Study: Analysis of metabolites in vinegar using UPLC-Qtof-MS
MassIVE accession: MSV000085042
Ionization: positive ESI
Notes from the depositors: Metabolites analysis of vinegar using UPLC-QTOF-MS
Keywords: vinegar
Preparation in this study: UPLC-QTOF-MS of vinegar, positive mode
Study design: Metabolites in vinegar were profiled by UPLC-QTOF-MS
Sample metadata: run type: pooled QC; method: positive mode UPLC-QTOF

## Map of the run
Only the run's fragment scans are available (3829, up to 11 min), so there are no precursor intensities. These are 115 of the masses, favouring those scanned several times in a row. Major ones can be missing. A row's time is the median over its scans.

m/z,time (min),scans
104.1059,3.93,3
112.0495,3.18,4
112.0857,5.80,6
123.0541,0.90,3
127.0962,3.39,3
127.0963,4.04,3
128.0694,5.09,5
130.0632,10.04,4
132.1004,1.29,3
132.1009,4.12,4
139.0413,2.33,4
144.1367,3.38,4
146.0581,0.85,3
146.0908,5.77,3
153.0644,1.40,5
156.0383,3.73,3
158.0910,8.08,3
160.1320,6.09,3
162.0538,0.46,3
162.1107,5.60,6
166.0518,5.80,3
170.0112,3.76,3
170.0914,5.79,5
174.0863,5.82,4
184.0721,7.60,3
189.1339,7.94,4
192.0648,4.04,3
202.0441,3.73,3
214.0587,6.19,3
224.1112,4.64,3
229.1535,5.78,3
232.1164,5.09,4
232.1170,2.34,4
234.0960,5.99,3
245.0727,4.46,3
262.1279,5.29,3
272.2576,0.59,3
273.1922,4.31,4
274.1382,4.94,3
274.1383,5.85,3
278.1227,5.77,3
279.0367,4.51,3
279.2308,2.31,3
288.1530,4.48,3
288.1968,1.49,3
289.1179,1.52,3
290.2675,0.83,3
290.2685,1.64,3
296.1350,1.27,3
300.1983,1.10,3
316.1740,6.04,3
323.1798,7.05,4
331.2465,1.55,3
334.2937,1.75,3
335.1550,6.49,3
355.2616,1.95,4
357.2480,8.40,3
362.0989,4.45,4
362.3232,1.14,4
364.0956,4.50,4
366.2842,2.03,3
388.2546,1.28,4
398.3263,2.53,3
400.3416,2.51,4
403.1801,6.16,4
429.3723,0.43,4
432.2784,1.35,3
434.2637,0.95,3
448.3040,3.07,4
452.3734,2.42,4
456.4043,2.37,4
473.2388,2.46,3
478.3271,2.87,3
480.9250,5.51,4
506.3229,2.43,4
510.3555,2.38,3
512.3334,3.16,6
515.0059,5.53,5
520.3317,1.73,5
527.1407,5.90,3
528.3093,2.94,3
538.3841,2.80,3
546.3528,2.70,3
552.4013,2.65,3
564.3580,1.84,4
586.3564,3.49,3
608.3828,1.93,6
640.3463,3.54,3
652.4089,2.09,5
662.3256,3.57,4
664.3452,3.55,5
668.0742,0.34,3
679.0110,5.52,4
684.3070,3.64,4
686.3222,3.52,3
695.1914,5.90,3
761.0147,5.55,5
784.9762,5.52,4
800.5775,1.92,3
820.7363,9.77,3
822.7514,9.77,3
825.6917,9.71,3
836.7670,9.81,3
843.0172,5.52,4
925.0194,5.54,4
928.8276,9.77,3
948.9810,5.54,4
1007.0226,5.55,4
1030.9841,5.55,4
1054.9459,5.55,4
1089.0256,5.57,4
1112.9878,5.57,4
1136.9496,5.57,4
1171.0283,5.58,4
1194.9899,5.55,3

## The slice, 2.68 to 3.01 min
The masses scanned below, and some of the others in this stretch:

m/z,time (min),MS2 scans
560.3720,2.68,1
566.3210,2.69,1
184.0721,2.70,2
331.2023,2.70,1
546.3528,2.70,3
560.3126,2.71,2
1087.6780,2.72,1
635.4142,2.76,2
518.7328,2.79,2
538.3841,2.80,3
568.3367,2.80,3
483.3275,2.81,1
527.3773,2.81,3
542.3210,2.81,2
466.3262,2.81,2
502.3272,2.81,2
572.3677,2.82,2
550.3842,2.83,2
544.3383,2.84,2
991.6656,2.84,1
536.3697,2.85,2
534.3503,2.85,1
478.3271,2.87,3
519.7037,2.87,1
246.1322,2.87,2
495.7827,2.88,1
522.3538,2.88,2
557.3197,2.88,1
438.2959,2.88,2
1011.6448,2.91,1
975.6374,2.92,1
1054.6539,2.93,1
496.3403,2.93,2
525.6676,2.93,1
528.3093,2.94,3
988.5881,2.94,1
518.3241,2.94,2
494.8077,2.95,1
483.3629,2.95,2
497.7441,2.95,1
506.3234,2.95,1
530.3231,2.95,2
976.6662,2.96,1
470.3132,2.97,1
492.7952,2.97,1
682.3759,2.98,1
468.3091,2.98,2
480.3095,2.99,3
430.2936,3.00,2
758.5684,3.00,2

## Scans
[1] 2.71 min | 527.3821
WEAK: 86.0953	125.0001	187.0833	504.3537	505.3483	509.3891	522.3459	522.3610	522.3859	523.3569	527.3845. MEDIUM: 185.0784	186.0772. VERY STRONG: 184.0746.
Ranked ion formulas (unconfirmed): C32H51N2O4+ 0.13. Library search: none.

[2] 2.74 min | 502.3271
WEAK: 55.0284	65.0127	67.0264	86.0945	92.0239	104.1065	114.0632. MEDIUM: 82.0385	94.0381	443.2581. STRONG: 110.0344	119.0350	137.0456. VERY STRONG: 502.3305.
Precursor loses C3H9N to 443.2581. By mass alone: 104.1065 C5H14NO+, 86.0945 C5H12N+, 55.0284 C2H3N2+. Ranked ion formulas (unconfirmed): C25H48N3O5S+ 0.19. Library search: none.

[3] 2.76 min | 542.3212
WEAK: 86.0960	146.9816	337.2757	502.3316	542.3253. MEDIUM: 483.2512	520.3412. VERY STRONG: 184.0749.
Ion formula probably C26H50NNaO7P+. Likely class: Glycerophospholipids.
Peak assignments:
- 184.0749 C12H10NO+
- 483.2512 C23H41NaO7P+
- 502.3316 C26H49NO6P+
- 542.3253 C26H50NNaO7P+ precursor

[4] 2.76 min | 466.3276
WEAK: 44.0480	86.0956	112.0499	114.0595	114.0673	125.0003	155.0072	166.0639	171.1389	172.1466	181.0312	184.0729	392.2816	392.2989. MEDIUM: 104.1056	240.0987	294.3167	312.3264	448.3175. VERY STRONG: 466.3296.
Tentatively the lipid LPC O-15:1 (C23H48NO6P, [M+H]+).
Peak assignments:
- 44.0480 C2H6N+
- 86.0956 C5H12N+
- 104.1056 C5H14NO+
- 125.0003 C2H6O4P+
- 171.1389 C10H19O2+
- 294.3167 C20H40N+
- 312.3264 C20H42NO+
- 448.3175 C23H47NO5P+
- 466.3296 C23H49NO6P+ precursor

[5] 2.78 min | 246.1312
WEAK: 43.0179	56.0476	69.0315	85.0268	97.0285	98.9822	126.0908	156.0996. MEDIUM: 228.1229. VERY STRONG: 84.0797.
Ion formula C11H20NO5+; adduct and structure open.
Peak assignments:
- 84.0797 C5H10N+
- 85.0268 C4H5O2+
- 97.0285 C5H5O2+
- 126.0908 C7H12NO+
- 156.0996 C8H14NO2+
- 228.1229 C11H18NO4+

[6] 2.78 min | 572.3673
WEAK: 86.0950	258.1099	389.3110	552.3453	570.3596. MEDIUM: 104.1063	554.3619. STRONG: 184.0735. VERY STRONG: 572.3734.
LPC 22:4, C30H54NO7P, [M+H]+; lysophosphatidylcholine by its class-specific fragments.
Peak assignments:
- 104.1063 C5H14NO+
- 554.3619 C30H53NO6P+
- 572.3734 C30H55NO7P+ precursor

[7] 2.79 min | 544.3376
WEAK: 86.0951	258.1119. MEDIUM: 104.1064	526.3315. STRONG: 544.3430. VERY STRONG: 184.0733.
[M+H]+ of LPC 20:4, C28H50NO7P (rule-based lipid annotation).
Peak assignments:
- 104.1064 C5H14NO+
- 526.3315 C28H49NO6P+
- 544.3430 C28H51NO7P+ precursor

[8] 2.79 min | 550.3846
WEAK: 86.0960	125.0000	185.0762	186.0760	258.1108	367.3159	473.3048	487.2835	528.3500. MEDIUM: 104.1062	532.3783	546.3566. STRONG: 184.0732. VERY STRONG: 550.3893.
Lipid: LPC 20:1 (C28H56NO7P, [M+H]+).
Peak assignments:
- 104.1062 C5H14NO+
- 532.3783 C28H55NO6P+
- 550.3893 C28H57NO7P+ precursor

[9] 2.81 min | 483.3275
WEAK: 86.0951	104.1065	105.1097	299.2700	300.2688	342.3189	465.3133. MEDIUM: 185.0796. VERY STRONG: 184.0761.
No confident formula. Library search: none.

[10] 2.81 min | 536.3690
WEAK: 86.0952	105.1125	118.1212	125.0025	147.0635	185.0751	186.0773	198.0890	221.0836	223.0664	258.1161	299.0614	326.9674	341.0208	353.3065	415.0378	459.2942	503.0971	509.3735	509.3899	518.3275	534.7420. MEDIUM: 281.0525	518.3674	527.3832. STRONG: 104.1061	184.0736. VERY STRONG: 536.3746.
LPC 19:1, C27H54NO7P, [M+H]+; lysophosphatidylcholine by its class-specific fragments.
Peak assignments:
- 104.1061 C5H14NO+
- 536.3746 C27H55NO7P+ precursor

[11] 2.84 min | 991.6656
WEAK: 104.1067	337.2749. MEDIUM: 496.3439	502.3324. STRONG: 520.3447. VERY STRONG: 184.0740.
Ion formula C48H101N2O14P2+; adduct and structure open. Likely class: Glycerophospholipids.
Peak assignments:
- 104.1067 C5H14NO+

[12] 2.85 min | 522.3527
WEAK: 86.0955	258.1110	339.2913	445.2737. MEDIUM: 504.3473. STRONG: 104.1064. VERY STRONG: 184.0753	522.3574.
lysophosphatidylcholine; LPC 18:1; C26H52NO7P; [M+H]+. Double-bond position and branching are not determined.
Peak assignments:
- 104.1064 C5H14NO+
- 184.0753 C12H10NO+
- 504.3473 C26H51NO6P+
- 522.3574 C26H53NO7P+ precursor

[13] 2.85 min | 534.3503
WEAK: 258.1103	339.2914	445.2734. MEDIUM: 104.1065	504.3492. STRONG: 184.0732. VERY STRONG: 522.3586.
lysophosphatidylcholine; LPC 19:2; C27H52NO7P; [M+H]+.
Peak assignments:
- 104.1065 C5H14NO+

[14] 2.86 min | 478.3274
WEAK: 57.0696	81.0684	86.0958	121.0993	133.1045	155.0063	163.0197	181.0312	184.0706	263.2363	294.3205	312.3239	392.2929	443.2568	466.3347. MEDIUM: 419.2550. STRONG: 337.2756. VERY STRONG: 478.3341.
Precursor loses C3H9N to 419.2550. By mass alone: 86.0958 C5H12N+. No confident formula. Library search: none.

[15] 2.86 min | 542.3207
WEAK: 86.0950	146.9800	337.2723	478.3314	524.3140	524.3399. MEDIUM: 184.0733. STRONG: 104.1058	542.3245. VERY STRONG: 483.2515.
Likely formula C26H50NO7P ([M+Na]+, ion C26H50NNaO7P+). Likely class: Glycerophospholipids.
Peak assignments:
- 104.1058 C5H14NO+
- 478.3314 C24H49NO6P+
- 483.2515 C23H41NaO7P+
- 524.3140 C26H48NNaO6P+
- 542.3245 C26H50NNaO7P+ precursor

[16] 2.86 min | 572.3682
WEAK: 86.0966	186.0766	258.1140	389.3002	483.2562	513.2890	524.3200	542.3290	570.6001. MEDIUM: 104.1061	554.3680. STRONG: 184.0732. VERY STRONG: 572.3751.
Comes out with scan 8, and together they fit one molecule, C28H56NO7P, as [M+H]+ there and [M+Na]+ here. Going by this scan only: C30H54NO7P, seen as [M+H]+: LPC 22:4. Double-bond position and branching are not determined. Belongs to lysophosphatidylcholine.
Peak assignments:
- 104.1061 C5H14NO+
- 258.1140 C15H16NO3+
- 389.3002 C25H41O3+
- 572.3751 C30H55NO7P+ precursor

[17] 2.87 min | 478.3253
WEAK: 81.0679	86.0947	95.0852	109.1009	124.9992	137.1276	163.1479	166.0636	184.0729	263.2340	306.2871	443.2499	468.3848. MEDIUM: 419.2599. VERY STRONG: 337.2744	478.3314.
Ion formula probably C24H49NO6P+.
Peak assignments:
- 337.2744 C21H37O3+
- 478.3314 C24H49NO6P+ precursor

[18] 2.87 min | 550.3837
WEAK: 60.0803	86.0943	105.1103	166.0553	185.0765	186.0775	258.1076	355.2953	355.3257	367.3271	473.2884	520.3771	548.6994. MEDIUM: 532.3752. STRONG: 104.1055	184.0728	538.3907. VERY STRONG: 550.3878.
LPC 20:1, C28H56NO7P, [M+H]+; lysophosphatidylcholine by its class-specific fragments.
Peak assignments:
- 104.1055 C5H14NO+
- 258.1076 C8H21NO6P+
- 520.3771 C27H55NO6P+
- 532.3752 C28H55NO6P+
- 550.3878 C28H57NO7P+ precursor

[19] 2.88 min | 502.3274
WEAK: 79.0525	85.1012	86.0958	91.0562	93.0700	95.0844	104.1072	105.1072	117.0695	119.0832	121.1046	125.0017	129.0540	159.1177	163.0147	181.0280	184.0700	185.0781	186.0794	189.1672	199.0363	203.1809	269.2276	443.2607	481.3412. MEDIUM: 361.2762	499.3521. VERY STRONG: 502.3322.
By mass alone: 104.1072 C5H14NO+, 86.0958 C5H12N+. Often a marker: 86.0958 (leucine or isoleucine immonium); isomers are possible. No confident formula. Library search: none.

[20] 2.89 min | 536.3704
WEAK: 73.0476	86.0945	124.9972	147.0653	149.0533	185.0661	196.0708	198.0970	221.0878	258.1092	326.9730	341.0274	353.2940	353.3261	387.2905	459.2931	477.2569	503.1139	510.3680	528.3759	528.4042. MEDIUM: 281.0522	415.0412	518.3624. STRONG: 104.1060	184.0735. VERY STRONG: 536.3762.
[M+H]+ of LPC 19:1, C27H54NO7P (rule-based lipid annotation).
Peak assignments:
- 104.1060 C5H14NO+
- 147.0653 C6H11O4+
- 387.2905 C25H39O3+
- 518.3624 C27H53NO6P+

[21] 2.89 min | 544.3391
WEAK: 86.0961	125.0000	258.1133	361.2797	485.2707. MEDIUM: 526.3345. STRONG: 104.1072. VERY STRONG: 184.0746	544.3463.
Comes out with scan 12, and the two masses fit one molecule, C26H52NO7P, as [M+H]+ there and [M+Na]+ here. From this scan alone: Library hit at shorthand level: LPC 20:4 | C28H50NO7P | [M+H]+. Compound class: lysophosphatidylcholine.
Peak assignments:
- 86.0961 C5H12N+
- 104.1072 C5H14NO+
- 125.0000 C2H6O4P+
- 258.1133 C15H16NO3+

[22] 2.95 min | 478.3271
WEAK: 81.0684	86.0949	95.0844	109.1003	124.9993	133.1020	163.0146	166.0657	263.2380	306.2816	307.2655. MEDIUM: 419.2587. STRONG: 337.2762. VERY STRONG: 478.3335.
By mass alone: 86.0949 C5H12N+. Ranked ion formulas (unconfirmed): C24H49NO6P+ 0.50. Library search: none.

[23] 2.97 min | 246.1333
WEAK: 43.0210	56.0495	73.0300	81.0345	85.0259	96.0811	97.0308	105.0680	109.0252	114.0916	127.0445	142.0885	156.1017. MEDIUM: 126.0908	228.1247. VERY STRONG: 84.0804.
Ion formula C11H20NO5+; adduct and structure open.
Peak assignments:
- 84.0804 C5H10N+
- 126.0908 C7H12NO+
- 156.1017 C8H14NO2+
- 228.1247 C11H18NO4+

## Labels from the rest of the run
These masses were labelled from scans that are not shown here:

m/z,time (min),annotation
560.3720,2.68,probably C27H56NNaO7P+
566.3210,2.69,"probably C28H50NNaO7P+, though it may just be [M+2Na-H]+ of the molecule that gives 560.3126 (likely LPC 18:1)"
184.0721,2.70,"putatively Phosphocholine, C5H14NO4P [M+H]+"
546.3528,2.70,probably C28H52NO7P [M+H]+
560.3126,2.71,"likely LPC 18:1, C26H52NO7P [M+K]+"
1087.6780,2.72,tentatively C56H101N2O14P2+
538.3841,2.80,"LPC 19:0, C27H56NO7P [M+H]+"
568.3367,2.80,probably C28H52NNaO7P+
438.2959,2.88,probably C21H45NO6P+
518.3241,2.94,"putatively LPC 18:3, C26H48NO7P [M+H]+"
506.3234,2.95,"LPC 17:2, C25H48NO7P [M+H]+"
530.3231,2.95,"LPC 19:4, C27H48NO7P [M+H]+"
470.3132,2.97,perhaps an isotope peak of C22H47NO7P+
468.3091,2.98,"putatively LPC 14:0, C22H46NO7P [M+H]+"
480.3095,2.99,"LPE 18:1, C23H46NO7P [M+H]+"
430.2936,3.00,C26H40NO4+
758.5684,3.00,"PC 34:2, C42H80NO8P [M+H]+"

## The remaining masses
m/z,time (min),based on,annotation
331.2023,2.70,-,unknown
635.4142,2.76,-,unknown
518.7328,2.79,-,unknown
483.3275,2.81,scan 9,unknown
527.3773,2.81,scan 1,unknown
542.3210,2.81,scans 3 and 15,probably C26H50NO7P [M+Na]+
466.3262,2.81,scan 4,"tentatively LPC O-15:1, C23H48NO6P [M+H]+"
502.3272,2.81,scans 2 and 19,unknown
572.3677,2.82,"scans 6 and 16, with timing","LPC 22:4, C30H54NO7P [M+H]+, though it may just be [M+Na]+ of the molecule that gives 550.3842 (LPC 20:1)"
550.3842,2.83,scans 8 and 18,"LPC 20:1, C28H56NO7P [M+H]+"
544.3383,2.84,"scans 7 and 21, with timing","LPC 20:4, C28H50NO7P [M+H]+, though it may just be [M+Na]+ of the molecule that gives 522.3538 (LPC 18:1)"
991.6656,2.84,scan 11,C48H101N2O14P2+
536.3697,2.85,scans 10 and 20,"LPC 19:1, C27H54NO7P [M+H]+"
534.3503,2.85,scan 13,"LPC 19:2, C27H52NO7P [M+H]+"
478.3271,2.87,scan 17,tentatively C24H49NO6P+
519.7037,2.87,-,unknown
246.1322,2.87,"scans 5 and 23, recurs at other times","C11H20NO5+ (perhaps background, or a peak's tail)"
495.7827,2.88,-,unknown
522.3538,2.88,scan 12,"LPC 18:1, C26H52NO7P [M+H]+"
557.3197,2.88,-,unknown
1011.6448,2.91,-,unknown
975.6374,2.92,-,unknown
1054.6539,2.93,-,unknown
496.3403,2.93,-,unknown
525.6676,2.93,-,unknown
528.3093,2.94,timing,probably [M+Na]+ of the molecule that gives 506.3234 (LPC 17:2)
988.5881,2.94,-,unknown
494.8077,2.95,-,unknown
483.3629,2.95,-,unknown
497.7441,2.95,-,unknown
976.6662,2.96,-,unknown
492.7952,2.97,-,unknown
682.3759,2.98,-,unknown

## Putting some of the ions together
- At 2.95 min, 2 masses probably come from one molecule, LPC 17:2 (C25H48NO7P): 506.3234 [M+H]+ and 528.3093 [M+Na]+.